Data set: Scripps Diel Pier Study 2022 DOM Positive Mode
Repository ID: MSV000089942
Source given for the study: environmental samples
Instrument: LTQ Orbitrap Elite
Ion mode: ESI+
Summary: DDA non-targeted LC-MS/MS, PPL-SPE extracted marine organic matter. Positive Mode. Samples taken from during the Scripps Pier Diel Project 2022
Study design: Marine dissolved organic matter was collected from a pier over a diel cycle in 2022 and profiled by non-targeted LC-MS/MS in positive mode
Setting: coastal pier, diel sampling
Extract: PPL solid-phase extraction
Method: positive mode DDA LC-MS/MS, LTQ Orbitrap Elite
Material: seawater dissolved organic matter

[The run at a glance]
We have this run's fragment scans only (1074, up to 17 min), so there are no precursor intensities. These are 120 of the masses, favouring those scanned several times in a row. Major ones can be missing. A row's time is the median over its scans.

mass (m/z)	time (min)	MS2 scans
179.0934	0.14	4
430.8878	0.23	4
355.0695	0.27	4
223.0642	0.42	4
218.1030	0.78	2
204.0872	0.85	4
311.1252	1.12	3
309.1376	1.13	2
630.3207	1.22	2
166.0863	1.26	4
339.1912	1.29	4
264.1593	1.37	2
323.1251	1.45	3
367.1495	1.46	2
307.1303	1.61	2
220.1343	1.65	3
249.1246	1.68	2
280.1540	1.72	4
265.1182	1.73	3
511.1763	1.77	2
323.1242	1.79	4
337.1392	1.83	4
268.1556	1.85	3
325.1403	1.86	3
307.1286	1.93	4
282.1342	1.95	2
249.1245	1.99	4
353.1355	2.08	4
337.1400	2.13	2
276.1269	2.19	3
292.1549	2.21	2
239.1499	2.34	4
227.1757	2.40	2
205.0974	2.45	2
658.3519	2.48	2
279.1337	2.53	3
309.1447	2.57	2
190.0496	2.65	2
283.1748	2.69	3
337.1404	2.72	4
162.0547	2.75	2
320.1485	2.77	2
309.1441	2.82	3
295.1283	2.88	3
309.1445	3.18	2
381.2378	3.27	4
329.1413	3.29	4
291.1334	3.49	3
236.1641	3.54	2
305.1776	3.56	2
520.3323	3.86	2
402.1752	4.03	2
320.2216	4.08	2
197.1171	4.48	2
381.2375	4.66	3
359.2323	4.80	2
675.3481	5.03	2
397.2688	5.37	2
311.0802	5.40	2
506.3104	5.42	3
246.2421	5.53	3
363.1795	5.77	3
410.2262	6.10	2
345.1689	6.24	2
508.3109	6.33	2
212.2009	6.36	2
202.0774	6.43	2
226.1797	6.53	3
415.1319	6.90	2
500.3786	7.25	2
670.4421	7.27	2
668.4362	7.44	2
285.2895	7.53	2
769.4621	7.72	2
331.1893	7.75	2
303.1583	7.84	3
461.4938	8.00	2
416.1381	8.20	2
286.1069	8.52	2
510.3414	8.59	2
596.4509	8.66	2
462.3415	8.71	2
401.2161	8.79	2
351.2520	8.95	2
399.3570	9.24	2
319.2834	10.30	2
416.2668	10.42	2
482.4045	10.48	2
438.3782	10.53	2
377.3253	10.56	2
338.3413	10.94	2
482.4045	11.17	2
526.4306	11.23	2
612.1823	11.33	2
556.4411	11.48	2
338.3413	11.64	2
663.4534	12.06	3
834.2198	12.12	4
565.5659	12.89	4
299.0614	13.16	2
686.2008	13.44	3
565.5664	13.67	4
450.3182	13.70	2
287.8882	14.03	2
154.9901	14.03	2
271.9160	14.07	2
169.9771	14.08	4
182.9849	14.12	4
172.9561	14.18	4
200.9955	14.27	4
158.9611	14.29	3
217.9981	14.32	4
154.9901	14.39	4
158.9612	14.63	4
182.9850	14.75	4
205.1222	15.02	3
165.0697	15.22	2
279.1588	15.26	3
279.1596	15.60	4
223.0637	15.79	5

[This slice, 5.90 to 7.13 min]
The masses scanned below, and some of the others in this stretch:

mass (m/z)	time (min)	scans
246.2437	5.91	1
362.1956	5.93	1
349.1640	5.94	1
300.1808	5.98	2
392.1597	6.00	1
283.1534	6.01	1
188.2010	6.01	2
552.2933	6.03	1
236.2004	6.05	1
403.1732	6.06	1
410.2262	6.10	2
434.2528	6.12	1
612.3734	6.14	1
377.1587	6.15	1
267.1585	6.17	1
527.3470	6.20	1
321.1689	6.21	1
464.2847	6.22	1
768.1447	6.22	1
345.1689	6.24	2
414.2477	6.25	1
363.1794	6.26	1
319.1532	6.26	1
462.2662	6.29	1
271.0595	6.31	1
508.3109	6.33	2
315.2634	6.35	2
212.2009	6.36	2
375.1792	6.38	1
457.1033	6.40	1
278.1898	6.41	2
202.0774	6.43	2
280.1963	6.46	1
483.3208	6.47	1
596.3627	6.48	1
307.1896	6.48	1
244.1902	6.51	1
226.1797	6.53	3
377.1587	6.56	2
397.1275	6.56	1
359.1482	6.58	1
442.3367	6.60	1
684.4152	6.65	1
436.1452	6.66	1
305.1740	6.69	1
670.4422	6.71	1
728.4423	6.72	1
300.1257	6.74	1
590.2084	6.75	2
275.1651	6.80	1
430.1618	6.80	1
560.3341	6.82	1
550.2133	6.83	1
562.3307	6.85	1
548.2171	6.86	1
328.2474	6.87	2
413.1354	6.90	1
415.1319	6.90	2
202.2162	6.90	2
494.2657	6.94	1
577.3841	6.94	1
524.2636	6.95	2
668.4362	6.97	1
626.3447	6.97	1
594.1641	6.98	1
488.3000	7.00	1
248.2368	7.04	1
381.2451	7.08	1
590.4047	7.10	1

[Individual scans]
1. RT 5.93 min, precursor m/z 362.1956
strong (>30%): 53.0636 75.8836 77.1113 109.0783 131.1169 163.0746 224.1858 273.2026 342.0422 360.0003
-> Composition C20H28NO5+; not identified further. This scan alone may not settle the call.

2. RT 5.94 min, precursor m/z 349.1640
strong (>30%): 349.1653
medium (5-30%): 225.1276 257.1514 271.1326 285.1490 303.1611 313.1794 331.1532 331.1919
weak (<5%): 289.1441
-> Precursor loses H2O to 331.1532.

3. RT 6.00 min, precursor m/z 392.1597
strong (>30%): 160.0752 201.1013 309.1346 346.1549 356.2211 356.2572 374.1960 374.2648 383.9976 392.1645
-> Composition C22H22N3O4+; not identified further. This scan alone may not settle the call.

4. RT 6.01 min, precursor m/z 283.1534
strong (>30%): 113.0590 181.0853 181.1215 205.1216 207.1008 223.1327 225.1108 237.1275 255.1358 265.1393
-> Composition C15H23O5+; not identified further. This scan alone may not settle the call. (p = 0.96).
Assigned peaks:
  113.0590: C6H9O2+
  181.0853: C10H13O3+
  181.1215: C11H17O2+
  205.1216: C13H17O2+
  207.1008: C12H15O3+
  223.1327: C13H19O3+
  225.1108: C12H17O4+

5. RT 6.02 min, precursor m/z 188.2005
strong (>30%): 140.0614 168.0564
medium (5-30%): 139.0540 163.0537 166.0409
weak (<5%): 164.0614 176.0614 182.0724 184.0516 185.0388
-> Composition C11H26NO+; not identified further. This scan alone may not settle the call.

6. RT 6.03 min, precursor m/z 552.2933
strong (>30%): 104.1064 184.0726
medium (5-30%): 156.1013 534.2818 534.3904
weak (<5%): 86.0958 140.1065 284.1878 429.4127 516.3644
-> Low-mass fragments fit 156.1013 C8H14NO2+, 104.1064 C5H14NO+. Often a marker: 104.1064 (choline); isomers are possible.

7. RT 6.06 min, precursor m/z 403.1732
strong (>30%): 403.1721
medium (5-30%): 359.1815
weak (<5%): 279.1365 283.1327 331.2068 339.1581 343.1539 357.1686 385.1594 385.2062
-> Precursor loses CO2 to 359.1815.

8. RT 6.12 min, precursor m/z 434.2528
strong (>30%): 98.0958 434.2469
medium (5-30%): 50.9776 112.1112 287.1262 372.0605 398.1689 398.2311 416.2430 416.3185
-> Candidate ion formulas, none certain: C24H36NO6+ 0.93. The first would be C24H35NO6 as [M+H]+. Under C24H36NO6+: fragments: 416.2430 C24H34NO5+, 398.2311 C24H32NO4+, 287.1262 C17H19O4+, 112.1112 C7H14N+, 98.0958 C6H12N+.

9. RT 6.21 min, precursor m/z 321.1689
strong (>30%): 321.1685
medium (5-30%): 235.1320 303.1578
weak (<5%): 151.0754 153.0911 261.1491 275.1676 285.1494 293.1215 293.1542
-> Ion C18H25O5+, likely [M+H]+ of C18H24O5; structure open. (p = 0.74).
Assigned peaks:
  151.0754: C9H11O2+
  153.0911: C9H13O2+
  235.1320: C14H19O3+
  303.1578: C18H23O4+
  321.1685: C18H25O5+ (precursor)

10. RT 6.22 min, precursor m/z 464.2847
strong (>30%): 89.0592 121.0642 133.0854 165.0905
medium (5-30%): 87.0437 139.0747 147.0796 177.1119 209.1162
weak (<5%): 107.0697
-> Tentatively OCCOCCOCCOCCOCCOCCOCCOCCOc1ccccc1 (C22H38O9, [M+NH4]+). (p = 0.66). Likely class: Phenol ethers.
Assigned peaks:
  87.0437: C4H7O2+
  89.0592: C4H9O2+
  107.0697: C4H11O3+
  121.0642: C8H9O+
  133.0854: C6H13O3+
  139.0747: C8H11O2+
  147.0796: C10H11O+
  165.0905: C10H13O2+
  177.1119: C8H17O4+
  209.1162: C12H17O3+
Possible structures for C22H38O9 [M+NH4]+ (probability):
  OCCOCCOCCOCCOCCOCCOCCOCCOc1ccccc1: 66%
  something else: 34%

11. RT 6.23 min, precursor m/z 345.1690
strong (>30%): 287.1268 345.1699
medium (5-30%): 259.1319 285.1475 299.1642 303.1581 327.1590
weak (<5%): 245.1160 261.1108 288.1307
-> Composition C20H25O5+; not identified further. (p = 1.00).
Assigned peaks:
  245.1160: C15H17O3+
  259.1319: C16H19O3+
  261.1108: C15H17O4+
  285.1475: C18H21O3+
  287.1268: C17H19O4+
  299.1642: C19H23O3+
  303.1581: C18H23O4+
  327.1590: C20H23O4+
  345.1699: C20H25O5+ (precursor)

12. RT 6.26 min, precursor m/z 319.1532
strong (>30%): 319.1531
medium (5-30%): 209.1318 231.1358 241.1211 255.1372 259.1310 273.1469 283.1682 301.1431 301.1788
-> Ion C18H23O5+, likely [M+H]+ of C18H22O5; structure open. (p = 0.84).
Assigned peaks:
  209.1318: C16H17+
  231.1358: C15H19O2+
  241.1211: C16H17O2+
  255.1372: C17H19O2+
  259.1310: C16H19O3+
  273.1469: C17H21O3+
  301.1431: C18H21O4+
  319.1531: C18H23O5+ (precursor)

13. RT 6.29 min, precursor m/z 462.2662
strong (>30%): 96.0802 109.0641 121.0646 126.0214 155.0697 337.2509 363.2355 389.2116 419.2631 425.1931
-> Best ion formula, uncertain: C26H40NO4S+.

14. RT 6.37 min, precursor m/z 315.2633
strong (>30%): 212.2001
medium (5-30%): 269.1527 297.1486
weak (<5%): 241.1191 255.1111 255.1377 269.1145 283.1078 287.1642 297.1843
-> [M+H]+ of C17H34N2O3, probably 2-[3-(decanoylamino)propyl-dimethylazaniumyl]acetate, CCCCCCCCCC(=O)NCCC[N+](C)(C)CC(=O)[O-]. (p = 0.71).
Assigned peaks:
  212.2001: C13H26NO+ from *CCCNC(=O)CCCCCCCCC
Possible structures for C17H34N2O3 [M+H]+ (probability):
  2-[3-(decanoylamino)propyl-dimethylazaniumyl]acetate, CCCCCCCCCC(=O)NCCC[N+](C)(C)CC(=O)[O-]: 71%
  something else: 29%

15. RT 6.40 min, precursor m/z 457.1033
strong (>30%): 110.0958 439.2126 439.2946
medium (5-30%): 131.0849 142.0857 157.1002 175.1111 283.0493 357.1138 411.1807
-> Low-mass fragments fit 157.1002 C12H13+, 142.0857 C7H12NO2+, 131.0849 C10H11+, 110.0958 C7H12N+.

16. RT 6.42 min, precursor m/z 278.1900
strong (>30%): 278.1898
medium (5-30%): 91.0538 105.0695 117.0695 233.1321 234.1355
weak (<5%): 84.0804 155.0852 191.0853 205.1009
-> [M+H]+ of Amitriptyline (C20H23N); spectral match. CN(C)CCC=C1c2ccccc2CCc2ccccc21.
Assigned peaks:
  84.0804: C5H10N+
  91.0538: C7H7+ benzyl/tropylium
  105.0695: C8H9+
  117.0695: C9H9+
  155.0852: C12H11+
  191.0853: C15H11+
  205.1009: C16H13+ from *C=C1c2ccccc2CCc2ccccc21
  233.1321: C18H17+
  278.1898: C20H24N+ (precursor)

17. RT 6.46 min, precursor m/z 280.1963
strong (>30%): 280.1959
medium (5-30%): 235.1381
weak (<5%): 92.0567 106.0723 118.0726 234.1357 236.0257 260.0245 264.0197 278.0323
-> Best ion formula, uncertain: C20H24N+. What was isolated is the M+2 isotope of that ion.

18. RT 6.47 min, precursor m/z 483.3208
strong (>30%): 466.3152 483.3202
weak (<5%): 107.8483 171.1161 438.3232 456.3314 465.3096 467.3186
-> Best ion formula, uncertain: C29H43N2O4+. (p = 0.61).
Assigned peaks:
  465.3096: C29H41N2O3+
  466.3152: C29H42N2O3+•
  483.3202: C29H43N2O4+ (precursor)

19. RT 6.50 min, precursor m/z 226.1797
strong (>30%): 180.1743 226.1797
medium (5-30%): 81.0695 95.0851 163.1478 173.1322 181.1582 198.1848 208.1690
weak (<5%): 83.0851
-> Composition C13H24NO2+; not identified further. (p = 1.00).
Assigned peaks:
  81.0695: C6H9+
  83.0851: C6H11+
  95.0851: C7H11+
  163.1478: C12H19+
  173.1322: C13H17+
  180.1743: C12H22N+
  181.1582: C12H21O+
  198.1848: C12H24NO+
  208.1690: C13H22NO+
  226.1797: C13H24NO2+ (precursor)

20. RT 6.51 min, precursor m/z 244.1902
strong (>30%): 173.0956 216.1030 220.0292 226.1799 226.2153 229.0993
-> Best ion formula, uncertain: C13H26NO3+. This scan alone may not settle the call.

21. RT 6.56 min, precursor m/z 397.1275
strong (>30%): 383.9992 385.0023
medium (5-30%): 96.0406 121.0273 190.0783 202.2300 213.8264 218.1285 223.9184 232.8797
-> Best ion formula, uncertain: C22H21O7+. This scan alone may not settle the call.

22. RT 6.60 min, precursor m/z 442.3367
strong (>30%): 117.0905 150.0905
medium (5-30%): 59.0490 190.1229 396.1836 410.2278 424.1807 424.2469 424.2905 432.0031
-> Best ion formula, uncertain: C21H48NO8+.

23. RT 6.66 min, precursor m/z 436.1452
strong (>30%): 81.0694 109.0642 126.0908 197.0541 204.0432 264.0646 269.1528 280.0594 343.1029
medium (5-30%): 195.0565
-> Low-mass fragments fit 126.0908 C7H12NO+, 109.0642 C7H9O+, 81.0694 C6H9+.

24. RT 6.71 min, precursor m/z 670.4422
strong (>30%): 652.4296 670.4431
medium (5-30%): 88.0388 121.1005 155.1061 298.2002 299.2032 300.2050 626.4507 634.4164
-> Best ion formula, uncertain: C36H62NO10+. What was isolated is the M+2 isotope of that ion.

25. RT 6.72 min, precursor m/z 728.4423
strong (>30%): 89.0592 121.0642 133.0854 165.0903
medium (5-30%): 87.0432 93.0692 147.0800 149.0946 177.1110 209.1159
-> Tentatively OCCOCCOCCOCCOCCOCCOCCOCCOCCOCCOCCOCCOCCOCCOc1ccccc1 (C34H62O15, [M+NH4]+). (p = 0.62). Likely class: Phenol ethers.
Assigned peaks:
  87.0432: C4H7O2+
  89.0592: C4H9O2+
  93.0692: C7H9+
  121.0642: C8H9O+
  133.0854: C6H13O3+
  147.0800: C10H11O+
  149.0946: C10H13O+
  165.0903: C10H13O2+
  177.1110: C8H17O4+
  209.1159: C12H17O3+
Possible structures for C34H62O15 [M+NH4]+ (probability):
  OCCOCCOCCOCCOCCOCCOCCOCCOCCOCCOCCOCCOCCOCCOc1ccccc1: 62%
  something else: 38%

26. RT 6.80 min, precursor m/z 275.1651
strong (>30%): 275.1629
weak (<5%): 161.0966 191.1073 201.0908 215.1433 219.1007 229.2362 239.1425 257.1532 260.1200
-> Ion C17H23O3+, likely [M+H]+ of C17H22O3; structure open. (p = 0.84).
Assigned peaks:
  201.0908: C13H13O2+
  219.1007: C13H15O3+
  239.1425: C17H19O+
  257.1532: C17H21O2+
  275.1629: C17H23O3+ (precursor)

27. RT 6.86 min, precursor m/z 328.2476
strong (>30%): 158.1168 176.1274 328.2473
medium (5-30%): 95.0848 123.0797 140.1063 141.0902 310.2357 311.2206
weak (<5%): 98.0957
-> Level 3: C18H33NO4 | [M+H]+ | OC1CC(=O)OC(C)CCCCCCCC(=O)NC1CC(C)C or isomer.
Assigned peaks:
  123.0797: C8H11O+
  140.1063: C8H14NO+
  158.1168: C8H16NO2+
  176.1274: C8H18NO3+
  310.2357: C18H32NO3+
  328.2473: C18H34NO4+ (precursor)

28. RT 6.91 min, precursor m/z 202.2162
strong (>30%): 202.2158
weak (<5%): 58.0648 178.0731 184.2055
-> Composition C12H28NO+; not identified further. (p = 0.99).
Assigned peaks:
  58.0648: C3H8N+
  184.2055: C12H26N+
  202.2158: C12H28NO+ (precursor)
Possible structures for C12H27NO [M+H]+ (probability):
  10-(dimethylamino)decan-1-ol, CN(C)CCCCCCCCCCO (in silico): 7%
  1-(dimethylamino)decan-5-ol, CCCCCC(O)CCCCN(C)C: 5%
  something else: 88%

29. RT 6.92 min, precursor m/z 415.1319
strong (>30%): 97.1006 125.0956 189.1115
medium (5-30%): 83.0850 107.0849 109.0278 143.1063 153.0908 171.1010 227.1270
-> Low-mass fragments fit 171.1010 C9H15O3+, 153.0908 C9H13O2+, 143.1063 C8H15O2+, 125.0956 C8H13O+, 107.0849 C8H11+, 97.1006 C7H13+, 83.0850 C6H11+.

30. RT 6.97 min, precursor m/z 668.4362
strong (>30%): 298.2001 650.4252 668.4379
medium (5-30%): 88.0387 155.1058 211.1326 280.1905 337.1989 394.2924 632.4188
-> Precursor loses H2O to 650.4252. Low-mass fragments fit 155.1058 C9H15O2+, 88.0387 C3H6NO2+.

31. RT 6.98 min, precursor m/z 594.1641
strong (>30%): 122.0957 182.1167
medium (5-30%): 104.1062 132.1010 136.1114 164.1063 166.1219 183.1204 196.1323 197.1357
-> Low-mass fragments fit 166.1219 C10H16NO+, 164.1063 C10H14NO+, 136.1114 C9H14N+, 122.0957 C8H12N+, 104.1062 C5H14NO+. Often a marker: 104.1062 (choline); isomers are possible.

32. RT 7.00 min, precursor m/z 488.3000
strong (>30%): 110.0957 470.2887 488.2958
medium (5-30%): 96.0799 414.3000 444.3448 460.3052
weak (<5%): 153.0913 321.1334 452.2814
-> Composition C28H42NO6+; not identified further. (p = 0.98).
Assigned peaks:
  96.0799: C6H10N+
  110.0957: C7H12N+
  153.0913: C9H13O2+
  321.1334: C17H21O6+
  414.3000: C26H40NO3+
  460.3052: C27H42NO5+
  470.2887: C28H40NO5+
  488.2958: C28H42NO6+ (precursor)

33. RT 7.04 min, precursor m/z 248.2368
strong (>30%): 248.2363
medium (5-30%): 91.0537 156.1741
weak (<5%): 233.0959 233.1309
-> Composition C17H30N+; not identified further. (p = 1.00). Likely class: Benzene and substituted derivatives.
Assigned peaks:
  91.0537: C7H7+
  156.1741: C10H22N+
  248.2363: C17H30N+ (precursor)

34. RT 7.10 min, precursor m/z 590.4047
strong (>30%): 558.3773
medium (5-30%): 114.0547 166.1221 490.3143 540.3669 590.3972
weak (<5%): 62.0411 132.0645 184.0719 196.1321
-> Ion C34H56NO7+, likely [M+H]+ of C34H55NO7; structure open. (p = 0.75).
Assigned peaks:
  114.0547: C5H8NO2+
  132.0645: C5H10NO3+
  166.1221: C10H16NO+
  490.3143: C28H44NO6+
  540.3669: C33H50NO5+
  558.3773: C33H52NO6+
  590.3972: C34H56NO7+ (precursor)

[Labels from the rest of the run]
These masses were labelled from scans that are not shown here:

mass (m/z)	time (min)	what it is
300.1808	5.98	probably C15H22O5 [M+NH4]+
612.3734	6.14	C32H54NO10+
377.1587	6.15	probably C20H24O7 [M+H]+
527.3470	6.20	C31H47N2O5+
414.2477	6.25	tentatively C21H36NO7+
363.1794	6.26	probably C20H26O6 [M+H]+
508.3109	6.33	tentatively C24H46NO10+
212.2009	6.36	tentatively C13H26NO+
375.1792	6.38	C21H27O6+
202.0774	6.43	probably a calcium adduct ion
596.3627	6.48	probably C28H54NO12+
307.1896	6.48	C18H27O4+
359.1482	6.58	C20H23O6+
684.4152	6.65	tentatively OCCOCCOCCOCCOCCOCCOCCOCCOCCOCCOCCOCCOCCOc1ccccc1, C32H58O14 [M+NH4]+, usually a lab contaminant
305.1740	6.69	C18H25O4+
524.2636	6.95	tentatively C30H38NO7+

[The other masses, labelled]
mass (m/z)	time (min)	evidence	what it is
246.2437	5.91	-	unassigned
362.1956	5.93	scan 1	probably C20H28NO5+
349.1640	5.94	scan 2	unassigned
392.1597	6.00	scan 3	probably C22H22N3O4+
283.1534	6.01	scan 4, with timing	probably [M+H]+ of the molecule that gives 300.1808 (C15H22O5)
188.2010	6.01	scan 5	probably C11H26NO+
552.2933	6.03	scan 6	unassigned
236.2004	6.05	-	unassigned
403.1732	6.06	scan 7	unassigned
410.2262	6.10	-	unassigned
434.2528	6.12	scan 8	unassigned
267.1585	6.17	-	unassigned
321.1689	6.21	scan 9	probably C18H24O5 [M+H]+
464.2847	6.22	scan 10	tentatively OCCOCCOCCOCCOCCOCCOCCOCCOc1ccccc1, C22H38O9 [M+NH4]+, usually a lab contaminant
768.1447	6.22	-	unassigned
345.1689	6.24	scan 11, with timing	probably [M+H-H2O]+ of the molecule that gives 363.1794 (C20H26O6)
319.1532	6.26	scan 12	probably C18H22O5 [M+H]+
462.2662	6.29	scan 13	tentatively C26H40NO4S+
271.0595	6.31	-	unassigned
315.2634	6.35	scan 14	likely 2-[3-(decanoylamino)propyl-dimethylazaniumyl]acetate, C17H34N2O3 [M+H]+, usually a lab contaminant
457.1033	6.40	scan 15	unassigned
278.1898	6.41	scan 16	putatively Amitriptyline, C20H23N [M+H]+
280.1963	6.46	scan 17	perhaps an isotope peak of C20H24N+
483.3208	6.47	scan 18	tentatively C29H43N2O4+
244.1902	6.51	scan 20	tentatively C13H26NO3+
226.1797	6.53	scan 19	C13H24NO2+
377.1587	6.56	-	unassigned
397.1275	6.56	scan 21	tentatively C22H21O7+
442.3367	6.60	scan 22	tentatively C21H48NO8+
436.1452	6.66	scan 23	unassigned
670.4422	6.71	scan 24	perhaps an isotope peak of C36H62NO10+
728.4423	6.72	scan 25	tentatively OCCOCCOCCOCCOCCOCCOCCOCCOCCOCCOCCOCCOCCOCCOc1ccccc1, C34H62O15 [M+NH4]+, usually a lab contaminant
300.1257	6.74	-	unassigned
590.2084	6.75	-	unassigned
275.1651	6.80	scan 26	probably C17H22O3 [M+H]+
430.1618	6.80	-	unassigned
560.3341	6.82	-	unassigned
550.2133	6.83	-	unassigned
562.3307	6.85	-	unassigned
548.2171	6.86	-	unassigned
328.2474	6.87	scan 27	tentatively CC(C)CC1NC(=O)CCCCCCCC(C)OC(=O)CC1O or an isomer, C18H33NO4 [M+H]+
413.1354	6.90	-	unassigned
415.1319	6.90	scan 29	unassigned
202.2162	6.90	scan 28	C12H28NO+
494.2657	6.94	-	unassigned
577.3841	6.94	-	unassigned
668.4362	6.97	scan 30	unassigned
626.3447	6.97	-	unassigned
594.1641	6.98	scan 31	unassigned
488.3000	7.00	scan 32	C28H42NO6+
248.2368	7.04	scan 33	C17H30N+
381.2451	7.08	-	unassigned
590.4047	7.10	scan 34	probably C34H55NO7 [M+H]+

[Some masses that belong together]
- At 5.98 min, 2 masses probably come from one molecule, C15H22O5: 300.1808 [M+NH4]+ and 283.1534 [M+H]+.
- At 6.26 min, 2 masses probably come from one molecule, C20H26O6: 363.1794 [M+H]+ and 345.1689 [M+H-H2O]+.